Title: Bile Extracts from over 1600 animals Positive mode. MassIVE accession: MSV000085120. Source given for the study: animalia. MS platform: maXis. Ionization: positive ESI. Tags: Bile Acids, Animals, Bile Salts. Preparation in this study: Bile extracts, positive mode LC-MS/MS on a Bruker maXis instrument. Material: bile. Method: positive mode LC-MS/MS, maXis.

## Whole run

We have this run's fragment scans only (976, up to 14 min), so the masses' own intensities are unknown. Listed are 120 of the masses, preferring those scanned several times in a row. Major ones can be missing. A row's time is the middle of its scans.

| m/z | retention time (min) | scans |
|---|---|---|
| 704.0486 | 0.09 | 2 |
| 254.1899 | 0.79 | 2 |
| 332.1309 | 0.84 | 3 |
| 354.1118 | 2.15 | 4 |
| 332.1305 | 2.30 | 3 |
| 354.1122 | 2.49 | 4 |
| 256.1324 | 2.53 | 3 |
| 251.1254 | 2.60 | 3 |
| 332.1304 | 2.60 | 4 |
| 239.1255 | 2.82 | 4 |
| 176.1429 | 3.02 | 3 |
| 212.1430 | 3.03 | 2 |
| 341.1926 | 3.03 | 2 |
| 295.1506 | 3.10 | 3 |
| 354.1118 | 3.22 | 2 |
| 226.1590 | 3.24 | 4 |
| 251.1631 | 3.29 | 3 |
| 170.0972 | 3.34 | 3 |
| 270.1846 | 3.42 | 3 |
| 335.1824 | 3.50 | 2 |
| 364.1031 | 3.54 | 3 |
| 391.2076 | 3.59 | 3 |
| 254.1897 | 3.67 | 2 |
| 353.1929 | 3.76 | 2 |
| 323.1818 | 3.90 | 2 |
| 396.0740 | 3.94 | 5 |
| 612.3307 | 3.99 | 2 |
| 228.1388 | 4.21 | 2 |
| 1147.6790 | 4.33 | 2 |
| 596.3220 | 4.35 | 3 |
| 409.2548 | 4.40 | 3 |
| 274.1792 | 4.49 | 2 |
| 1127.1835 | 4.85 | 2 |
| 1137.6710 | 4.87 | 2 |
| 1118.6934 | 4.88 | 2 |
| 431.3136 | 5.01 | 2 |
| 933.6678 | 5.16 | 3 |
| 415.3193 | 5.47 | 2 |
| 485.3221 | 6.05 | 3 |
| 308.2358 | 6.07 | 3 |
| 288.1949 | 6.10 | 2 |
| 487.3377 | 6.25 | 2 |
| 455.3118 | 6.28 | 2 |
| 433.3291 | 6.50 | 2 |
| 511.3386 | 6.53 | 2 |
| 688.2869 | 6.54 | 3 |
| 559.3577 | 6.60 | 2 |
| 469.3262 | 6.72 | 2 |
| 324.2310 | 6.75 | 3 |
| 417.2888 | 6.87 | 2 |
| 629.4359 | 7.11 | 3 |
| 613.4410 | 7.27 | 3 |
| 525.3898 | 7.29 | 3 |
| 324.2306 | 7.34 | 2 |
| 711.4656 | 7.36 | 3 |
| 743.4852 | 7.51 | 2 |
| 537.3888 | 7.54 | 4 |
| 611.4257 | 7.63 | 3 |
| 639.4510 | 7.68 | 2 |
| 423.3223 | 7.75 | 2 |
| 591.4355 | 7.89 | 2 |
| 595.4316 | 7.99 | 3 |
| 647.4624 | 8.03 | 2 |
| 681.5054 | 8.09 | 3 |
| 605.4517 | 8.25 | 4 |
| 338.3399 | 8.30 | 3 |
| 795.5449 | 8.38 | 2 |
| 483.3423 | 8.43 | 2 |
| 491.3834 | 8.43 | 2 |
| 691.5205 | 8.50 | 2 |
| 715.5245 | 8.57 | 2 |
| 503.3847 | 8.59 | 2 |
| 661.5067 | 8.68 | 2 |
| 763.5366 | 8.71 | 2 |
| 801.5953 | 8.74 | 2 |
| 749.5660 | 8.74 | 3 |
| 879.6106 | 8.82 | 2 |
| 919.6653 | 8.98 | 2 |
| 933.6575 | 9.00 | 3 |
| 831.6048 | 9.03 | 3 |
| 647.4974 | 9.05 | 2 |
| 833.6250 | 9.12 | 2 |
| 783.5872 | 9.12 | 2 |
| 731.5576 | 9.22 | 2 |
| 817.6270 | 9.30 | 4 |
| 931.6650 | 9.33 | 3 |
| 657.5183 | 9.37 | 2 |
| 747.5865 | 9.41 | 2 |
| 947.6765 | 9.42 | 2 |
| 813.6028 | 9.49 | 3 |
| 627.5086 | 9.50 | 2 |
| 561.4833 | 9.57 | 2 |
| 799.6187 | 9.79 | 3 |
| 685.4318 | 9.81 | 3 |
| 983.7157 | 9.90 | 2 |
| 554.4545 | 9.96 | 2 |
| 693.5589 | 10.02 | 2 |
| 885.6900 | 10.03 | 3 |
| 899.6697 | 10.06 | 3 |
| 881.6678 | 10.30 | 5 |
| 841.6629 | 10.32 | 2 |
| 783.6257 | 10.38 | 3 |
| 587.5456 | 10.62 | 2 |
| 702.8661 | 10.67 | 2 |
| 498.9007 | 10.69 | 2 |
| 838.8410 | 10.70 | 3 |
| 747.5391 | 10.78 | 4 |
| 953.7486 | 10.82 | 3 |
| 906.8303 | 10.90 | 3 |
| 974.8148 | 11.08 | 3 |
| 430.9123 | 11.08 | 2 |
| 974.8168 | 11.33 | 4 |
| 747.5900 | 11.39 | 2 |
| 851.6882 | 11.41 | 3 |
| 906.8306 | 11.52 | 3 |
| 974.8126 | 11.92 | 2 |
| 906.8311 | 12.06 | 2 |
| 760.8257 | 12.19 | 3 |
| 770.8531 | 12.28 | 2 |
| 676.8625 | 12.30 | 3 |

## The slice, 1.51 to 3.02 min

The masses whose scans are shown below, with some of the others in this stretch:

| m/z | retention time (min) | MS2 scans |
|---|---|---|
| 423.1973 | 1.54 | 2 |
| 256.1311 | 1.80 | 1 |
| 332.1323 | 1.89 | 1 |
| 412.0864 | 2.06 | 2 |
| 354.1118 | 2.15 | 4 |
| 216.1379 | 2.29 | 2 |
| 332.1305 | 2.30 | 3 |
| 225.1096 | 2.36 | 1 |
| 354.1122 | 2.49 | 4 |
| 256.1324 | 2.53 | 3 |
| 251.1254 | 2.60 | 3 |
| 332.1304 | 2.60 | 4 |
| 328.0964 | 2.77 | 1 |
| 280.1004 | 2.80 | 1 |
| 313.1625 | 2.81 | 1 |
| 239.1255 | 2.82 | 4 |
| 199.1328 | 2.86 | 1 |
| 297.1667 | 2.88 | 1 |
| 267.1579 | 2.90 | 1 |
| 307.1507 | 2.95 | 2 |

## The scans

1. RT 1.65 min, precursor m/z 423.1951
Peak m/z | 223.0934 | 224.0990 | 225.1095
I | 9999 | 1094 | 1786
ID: Tentative composition C20H32NaO8+.
Peak formulas, by exact mass: m/z 223.0934 C10H16NaO4+; m/z 225.1095 C10H18NaO4+

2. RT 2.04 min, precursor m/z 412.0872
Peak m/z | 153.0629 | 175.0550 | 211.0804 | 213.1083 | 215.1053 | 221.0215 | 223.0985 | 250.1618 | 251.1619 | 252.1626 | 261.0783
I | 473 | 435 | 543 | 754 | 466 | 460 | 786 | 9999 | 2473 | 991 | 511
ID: Candidate ion formulas, none certain: C16H21F2KN3O3S+ 0.15.

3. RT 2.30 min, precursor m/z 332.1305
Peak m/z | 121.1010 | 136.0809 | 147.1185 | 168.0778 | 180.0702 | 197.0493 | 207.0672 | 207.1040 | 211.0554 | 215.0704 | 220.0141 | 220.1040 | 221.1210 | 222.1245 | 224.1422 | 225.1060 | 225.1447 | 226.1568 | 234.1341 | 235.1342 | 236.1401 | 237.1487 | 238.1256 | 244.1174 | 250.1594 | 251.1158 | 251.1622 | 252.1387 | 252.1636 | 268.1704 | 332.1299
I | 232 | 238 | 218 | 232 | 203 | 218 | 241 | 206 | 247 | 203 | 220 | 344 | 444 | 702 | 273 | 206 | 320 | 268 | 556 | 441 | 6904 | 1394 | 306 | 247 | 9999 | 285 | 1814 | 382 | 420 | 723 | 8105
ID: Candidate ion formulas, none certain: C18H22NO3S+ 0.62. If right, neutral C18H21NO3S, [M+H]+. Under C18H22NO3S+: fragment formulas: 268.1704 C18H22NO+, 250.1594 C18H20N+, 235.1342 C14H19O3+.

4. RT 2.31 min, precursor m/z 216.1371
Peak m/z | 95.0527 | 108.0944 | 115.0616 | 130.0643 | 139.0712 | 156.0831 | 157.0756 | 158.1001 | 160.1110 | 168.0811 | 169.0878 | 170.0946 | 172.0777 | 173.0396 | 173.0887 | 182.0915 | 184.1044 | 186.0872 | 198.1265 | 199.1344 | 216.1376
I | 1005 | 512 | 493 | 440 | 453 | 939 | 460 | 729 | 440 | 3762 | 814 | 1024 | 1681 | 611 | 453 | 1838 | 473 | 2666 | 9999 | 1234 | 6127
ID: C14H18NO+; most likely C14H17NO as [M+H]+. No structure assigned.
Peak formulas, by exact mass: m/z 130.0643 C9H8N+ loss of C5H10O; m/z 160.1110 C11H14N+ loss of C3H4O; m/z 168.0811 C12H10N+; m/z 170.0946 C12H12N+ loss of C2H6O; m/z 198.1265 C14H16N+ loss of H2O; m/z 216.1376 precursor

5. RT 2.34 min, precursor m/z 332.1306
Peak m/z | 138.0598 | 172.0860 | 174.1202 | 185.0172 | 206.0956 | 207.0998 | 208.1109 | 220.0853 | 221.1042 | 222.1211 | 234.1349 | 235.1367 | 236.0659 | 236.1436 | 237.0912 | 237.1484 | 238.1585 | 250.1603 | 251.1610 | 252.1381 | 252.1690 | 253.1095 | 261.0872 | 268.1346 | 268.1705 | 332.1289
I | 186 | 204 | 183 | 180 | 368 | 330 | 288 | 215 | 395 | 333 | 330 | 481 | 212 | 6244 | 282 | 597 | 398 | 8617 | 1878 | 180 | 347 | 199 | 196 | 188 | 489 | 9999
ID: Candidate ion formulas, none certain: C18H22NO3S+ 0.54. If right, neutral C18H21NO3S, [M+H]+. Under C18H22NO3S+: fragments: 268.1705 C18H22NO+, 250.1603 C18H20N+, 238.1585 C17H20N+, 236.1436 C17H18N+, 206.0956 C15H12N+.

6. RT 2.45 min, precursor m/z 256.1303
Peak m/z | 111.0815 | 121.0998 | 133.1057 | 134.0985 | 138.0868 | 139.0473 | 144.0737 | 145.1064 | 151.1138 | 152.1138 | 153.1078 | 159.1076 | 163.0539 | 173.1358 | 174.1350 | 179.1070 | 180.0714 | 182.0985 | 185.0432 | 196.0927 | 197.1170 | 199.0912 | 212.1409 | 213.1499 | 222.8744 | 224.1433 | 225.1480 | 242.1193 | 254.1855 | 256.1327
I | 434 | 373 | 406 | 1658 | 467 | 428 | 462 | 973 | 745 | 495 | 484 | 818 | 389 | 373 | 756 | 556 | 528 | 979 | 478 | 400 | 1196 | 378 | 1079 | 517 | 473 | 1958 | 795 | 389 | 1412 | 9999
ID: Mass differences fit CO2 to 212.1409. Fragments with one fitting formula: 111.0815 C7H11O+.

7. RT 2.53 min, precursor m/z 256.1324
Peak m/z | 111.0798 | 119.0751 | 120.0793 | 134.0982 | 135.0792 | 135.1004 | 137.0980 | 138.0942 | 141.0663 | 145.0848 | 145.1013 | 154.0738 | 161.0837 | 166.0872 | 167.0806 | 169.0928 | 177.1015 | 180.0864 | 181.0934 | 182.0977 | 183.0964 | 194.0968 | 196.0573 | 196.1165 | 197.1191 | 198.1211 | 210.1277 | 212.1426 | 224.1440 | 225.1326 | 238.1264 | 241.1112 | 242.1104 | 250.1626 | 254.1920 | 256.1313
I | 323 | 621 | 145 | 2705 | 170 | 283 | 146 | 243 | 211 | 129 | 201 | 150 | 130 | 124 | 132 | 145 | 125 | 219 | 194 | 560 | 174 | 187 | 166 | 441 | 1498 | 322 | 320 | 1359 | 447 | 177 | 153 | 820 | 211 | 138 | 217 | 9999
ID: Tentative composition C16H18NO2+.
Peak formulas, by exact mass: m/z 111.0798 C7H11O+; m/z 135.0792 C9H11O+; m/z 145.1013 C11H13+; m/z 166.0872 C9H12NO2+ loss of C7H6; m/z 182.0977 C13H12N+ loss of C3H6O2; m/z 194.0968 C14H12N+ loss of C2H6O2; m/z 210.1277 C15H16N+ loss of CH2O2; m/z 212.1426 C15H18N+ loss of CO2; m/z 256.1313 precursor
Chance of each structure for C16H17NO2 [M+H]+: 4-[2-(5-ethyl-2-pyridinyl)ethoxy]benzaldehyde, CCc1ccc(CCOc2ccc(C=O)cc2)nc1 (21%); 4-[(2,3,5-trimethyl-4-pyridinyl)methyl]benzoic acid, Cc1cnc(C)c(C)c1Cc1ccc(C(=O)O)cc1 (4%); not listed (75%)

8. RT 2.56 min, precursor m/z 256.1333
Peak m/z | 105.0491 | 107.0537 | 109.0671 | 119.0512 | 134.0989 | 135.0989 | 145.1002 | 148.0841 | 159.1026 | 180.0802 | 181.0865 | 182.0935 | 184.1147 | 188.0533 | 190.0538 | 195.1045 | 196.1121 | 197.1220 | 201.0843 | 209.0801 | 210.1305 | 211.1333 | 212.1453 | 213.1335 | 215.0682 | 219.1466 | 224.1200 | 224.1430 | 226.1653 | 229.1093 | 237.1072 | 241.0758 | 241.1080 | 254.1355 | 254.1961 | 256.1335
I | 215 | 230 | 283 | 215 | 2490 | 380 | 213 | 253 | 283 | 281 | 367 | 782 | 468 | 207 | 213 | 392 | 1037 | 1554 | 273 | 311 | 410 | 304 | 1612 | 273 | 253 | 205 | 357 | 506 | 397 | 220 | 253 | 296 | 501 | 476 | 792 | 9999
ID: Tentative composition C16H18NO2+.

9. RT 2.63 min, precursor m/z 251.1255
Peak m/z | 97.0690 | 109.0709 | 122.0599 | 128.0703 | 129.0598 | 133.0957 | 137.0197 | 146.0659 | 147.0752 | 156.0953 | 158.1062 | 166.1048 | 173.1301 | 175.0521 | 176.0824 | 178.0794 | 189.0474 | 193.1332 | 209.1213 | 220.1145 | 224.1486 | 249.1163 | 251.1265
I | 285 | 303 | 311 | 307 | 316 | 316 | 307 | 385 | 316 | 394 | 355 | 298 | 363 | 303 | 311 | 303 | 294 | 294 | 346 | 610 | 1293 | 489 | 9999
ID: Fragments with one fitting formula: 133.0957 C5H13N2O2+.

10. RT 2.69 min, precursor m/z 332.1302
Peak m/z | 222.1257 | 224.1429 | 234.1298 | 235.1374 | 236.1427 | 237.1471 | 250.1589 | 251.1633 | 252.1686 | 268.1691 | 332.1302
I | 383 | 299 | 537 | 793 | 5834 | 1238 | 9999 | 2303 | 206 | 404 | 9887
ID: Candidate ion formulas, none certain: C18H22NO3S+ 0.63. If right, neutral C18H21NO3S, [M+H]+. Under C18H22NO3S+: assigned ions: 268.1691 C18H22NO+, 250.1589 C18H20N+, 236.1427 C17H18N+, 234.1298 C14H20NS+.

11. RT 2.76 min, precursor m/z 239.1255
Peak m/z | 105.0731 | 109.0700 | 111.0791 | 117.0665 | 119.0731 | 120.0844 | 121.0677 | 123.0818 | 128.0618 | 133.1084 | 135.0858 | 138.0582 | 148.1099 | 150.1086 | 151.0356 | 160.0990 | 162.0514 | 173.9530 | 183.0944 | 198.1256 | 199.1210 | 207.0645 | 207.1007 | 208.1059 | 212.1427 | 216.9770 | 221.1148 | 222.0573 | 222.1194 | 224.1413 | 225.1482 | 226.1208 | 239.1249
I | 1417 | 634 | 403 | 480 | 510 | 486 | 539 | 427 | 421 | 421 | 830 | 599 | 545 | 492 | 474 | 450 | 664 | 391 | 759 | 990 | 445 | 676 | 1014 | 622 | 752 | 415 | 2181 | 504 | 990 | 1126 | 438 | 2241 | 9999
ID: Mass differences fit H2O to 221.1148, CH4O to 207.1007.

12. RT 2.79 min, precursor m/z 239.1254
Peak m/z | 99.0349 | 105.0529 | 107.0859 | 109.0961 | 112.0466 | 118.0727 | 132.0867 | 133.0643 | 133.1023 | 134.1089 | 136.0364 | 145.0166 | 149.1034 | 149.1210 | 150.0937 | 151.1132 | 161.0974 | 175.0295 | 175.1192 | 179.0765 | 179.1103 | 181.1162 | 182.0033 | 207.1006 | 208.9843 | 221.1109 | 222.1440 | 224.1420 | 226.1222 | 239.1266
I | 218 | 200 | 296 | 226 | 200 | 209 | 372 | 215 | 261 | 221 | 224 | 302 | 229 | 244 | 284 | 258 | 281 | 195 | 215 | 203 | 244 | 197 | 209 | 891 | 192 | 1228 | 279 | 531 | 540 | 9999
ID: Mass differences fit CH4O to 207.1006.

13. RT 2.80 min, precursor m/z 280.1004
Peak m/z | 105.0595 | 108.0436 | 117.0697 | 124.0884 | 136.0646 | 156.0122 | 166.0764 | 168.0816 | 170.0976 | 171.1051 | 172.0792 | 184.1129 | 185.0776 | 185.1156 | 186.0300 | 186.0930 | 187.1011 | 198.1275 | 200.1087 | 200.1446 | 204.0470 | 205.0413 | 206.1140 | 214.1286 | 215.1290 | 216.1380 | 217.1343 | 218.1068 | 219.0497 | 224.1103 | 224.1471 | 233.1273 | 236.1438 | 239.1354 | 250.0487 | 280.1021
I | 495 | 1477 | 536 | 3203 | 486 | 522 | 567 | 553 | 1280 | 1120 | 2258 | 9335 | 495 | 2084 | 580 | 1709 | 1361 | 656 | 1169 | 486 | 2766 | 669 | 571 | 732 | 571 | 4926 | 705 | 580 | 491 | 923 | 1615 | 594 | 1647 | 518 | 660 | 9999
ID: Candidate ion formulas, none certain: C14H18NO3S+ 0.63. If right, neutral C14H17NO3S, [M+H]+. Under C14H18NO3S+: fragment formulas: 224.1103 C12H18NOS+, 216.1380 C14H18NO+, 204.0470 C11H10NOS+, 200.1446 C14H18N+, 198.1275 C14H16N+, 184.1129 C13H14N+, 172.0792 C8H14NOS+, 170.0976 C12H12N+, 168.0816 C12H10N+, 156.0122 C6H6NO2S+, 117.0697 C9H9+, 108.0436 C6H6NO+.

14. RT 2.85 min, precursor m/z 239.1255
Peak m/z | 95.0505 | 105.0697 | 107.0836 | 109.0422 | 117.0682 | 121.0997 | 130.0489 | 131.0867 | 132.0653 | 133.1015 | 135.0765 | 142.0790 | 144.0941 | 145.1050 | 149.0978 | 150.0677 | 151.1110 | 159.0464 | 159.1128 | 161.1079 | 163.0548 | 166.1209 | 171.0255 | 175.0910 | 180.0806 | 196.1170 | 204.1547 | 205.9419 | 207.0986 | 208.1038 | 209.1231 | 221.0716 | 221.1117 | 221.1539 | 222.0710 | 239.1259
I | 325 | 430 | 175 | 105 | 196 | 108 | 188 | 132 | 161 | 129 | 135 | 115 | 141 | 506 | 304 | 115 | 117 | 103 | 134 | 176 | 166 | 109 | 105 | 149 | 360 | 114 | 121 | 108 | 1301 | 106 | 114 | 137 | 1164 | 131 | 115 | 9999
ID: Mass differences fit CH4O to 207.0986, C5H8O4 to 107.0836. Fragments with one fitting formula: 132.0653 C5H10NO3+, 105.0697 C8H9+.

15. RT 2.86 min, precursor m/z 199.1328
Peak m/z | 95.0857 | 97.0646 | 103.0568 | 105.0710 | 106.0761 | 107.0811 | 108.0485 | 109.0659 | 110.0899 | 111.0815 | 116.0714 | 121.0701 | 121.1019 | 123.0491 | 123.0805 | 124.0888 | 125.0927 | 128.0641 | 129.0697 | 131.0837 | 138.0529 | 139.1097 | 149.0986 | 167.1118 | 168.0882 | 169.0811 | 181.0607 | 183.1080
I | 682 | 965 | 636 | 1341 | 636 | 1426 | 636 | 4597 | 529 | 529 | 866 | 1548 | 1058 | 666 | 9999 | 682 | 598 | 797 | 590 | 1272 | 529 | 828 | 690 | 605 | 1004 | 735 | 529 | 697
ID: Tentative composition C11H19O3+.
Peak formulas, by exact mass: m/z 95.0857 C7H11+; m/z 97.0646 C6H9O+; m/z 105.0710 C8H9+; m/z 109.0659 C7H9O+ loss of C4H10O2; m/z 111.0815 C7H11O+ loss of C4H8O2; m/z 121.1019 C9H13+ loss of C2H6O3; m/z 123.0805 C8H11O+ loss of C3H8O2; m/z 129.0697 C10H9+
Chance of each structure for C11H18O3 [M+H]+: C=CC1(C)CC(O)C2OC(C)(C)OC21 (8%); CC1(C)OC2CC3CC(O)CC3C2O1 (3%); not listed (89%)

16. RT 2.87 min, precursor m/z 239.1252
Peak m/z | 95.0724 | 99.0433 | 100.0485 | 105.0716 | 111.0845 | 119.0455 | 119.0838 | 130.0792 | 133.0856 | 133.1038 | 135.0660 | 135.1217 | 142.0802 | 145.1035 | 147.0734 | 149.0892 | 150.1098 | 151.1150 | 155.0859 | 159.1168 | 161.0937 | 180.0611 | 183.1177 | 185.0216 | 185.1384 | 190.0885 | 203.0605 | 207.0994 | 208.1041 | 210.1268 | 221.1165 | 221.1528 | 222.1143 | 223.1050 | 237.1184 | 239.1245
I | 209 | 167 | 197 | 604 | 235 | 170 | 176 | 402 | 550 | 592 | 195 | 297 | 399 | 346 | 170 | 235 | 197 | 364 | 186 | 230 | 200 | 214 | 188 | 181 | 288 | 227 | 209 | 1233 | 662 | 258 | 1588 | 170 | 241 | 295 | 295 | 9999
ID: Mass differences fit H2O to 221.1165, CH4O to 207.0994.

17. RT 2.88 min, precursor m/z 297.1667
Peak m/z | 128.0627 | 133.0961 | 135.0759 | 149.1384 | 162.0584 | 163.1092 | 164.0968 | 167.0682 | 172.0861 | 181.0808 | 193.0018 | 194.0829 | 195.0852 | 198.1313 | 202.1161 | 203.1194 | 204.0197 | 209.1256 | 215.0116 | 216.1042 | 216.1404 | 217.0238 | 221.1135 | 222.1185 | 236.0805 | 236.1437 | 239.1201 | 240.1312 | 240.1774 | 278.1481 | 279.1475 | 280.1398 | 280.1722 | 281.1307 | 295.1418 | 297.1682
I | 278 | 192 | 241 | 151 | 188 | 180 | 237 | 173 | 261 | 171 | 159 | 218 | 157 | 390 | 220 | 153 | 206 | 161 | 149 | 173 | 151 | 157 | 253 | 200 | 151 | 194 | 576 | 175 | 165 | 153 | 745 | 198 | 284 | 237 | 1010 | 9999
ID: Mass differences fit NH3 to 280.1398. Fragments with one fitting formula: 149.1384 C5H17N4O+, 133.0961 C5H13N2O2+.

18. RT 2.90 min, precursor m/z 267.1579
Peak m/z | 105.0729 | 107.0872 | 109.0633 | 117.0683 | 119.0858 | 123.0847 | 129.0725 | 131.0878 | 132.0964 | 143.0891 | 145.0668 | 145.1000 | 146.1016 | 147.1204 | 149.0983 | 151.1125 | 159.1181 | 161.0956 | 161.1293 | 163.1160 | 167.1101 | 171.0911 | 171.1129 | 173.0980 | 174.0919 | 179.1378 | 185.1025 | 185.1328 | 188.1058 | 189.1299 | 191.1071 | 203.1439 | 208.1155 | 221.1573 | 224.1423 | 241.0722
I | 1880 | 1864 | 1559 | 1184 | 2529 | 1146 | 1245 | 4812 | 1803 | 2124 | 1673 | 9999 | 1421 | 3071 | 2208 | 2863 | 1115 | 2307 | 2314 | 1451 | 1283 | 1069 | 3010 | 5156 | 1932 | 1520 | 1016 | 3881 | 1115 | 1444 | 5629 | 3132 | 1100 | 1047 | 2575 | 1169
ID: Ion formula C15H23O4+; adduct and structure open. Some main peaks are unassigned, so the spectrum may be mixed.

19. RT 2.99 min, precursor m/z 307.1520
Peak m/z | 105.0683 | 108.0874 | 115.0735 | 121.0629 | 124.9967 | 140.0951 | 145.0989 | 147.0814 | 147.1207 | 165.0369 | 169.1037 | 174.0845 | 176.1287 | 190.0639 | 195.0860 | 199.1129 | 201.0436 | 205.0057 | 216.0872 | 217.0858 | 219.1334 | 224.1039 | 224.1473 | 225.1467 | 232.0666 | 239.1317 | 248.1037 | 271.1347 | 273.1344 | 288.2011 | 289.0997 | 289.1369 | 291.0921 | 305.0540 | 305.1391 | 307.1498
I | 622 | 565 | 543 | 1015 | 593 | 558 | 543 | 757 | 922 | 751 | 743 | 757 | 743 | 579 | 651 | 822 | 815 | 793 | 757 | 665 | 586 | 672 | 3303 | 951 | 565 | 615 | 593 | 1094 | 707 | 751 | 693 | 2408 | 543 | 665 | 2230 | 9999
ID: Mass differences fit C3H9NO2 to 216.0872, C6H10O5 to 145.0989.

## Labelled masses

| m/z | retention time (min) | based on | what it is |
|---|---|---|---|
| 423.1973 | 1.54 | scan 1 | tentatively C20H32NaO8+ |
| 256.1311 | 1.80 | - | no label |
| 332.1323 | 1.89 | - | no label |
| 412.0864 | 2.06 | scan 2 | no label |
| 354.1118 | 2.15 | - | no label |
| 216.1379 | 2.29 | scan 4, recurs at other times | probably C14H17NO [M+H]+ (perhaps background, or a peak's tail) |
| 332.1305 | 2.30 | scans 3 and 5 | no label |
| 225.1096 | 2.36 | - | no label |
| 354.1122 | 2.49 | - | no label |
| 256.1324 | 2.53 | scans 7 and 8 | tentatively C16H18NO2+ |
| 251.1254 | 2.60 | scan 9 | no label |
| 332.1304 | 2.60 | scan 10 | no label |
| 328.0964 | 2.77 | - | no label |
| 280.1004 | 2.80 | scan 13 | no label |
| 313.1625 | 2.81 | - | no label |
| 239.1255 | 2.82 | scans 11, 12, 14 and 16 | no label |
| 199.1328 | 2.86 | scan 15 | tentatively C11H19O3+ |
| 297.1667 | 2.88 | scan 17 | no label |
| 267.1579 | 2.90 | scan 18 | probably C15H23O4+ (the spectrum may be mixed) |
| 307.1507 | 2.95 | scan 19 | no label |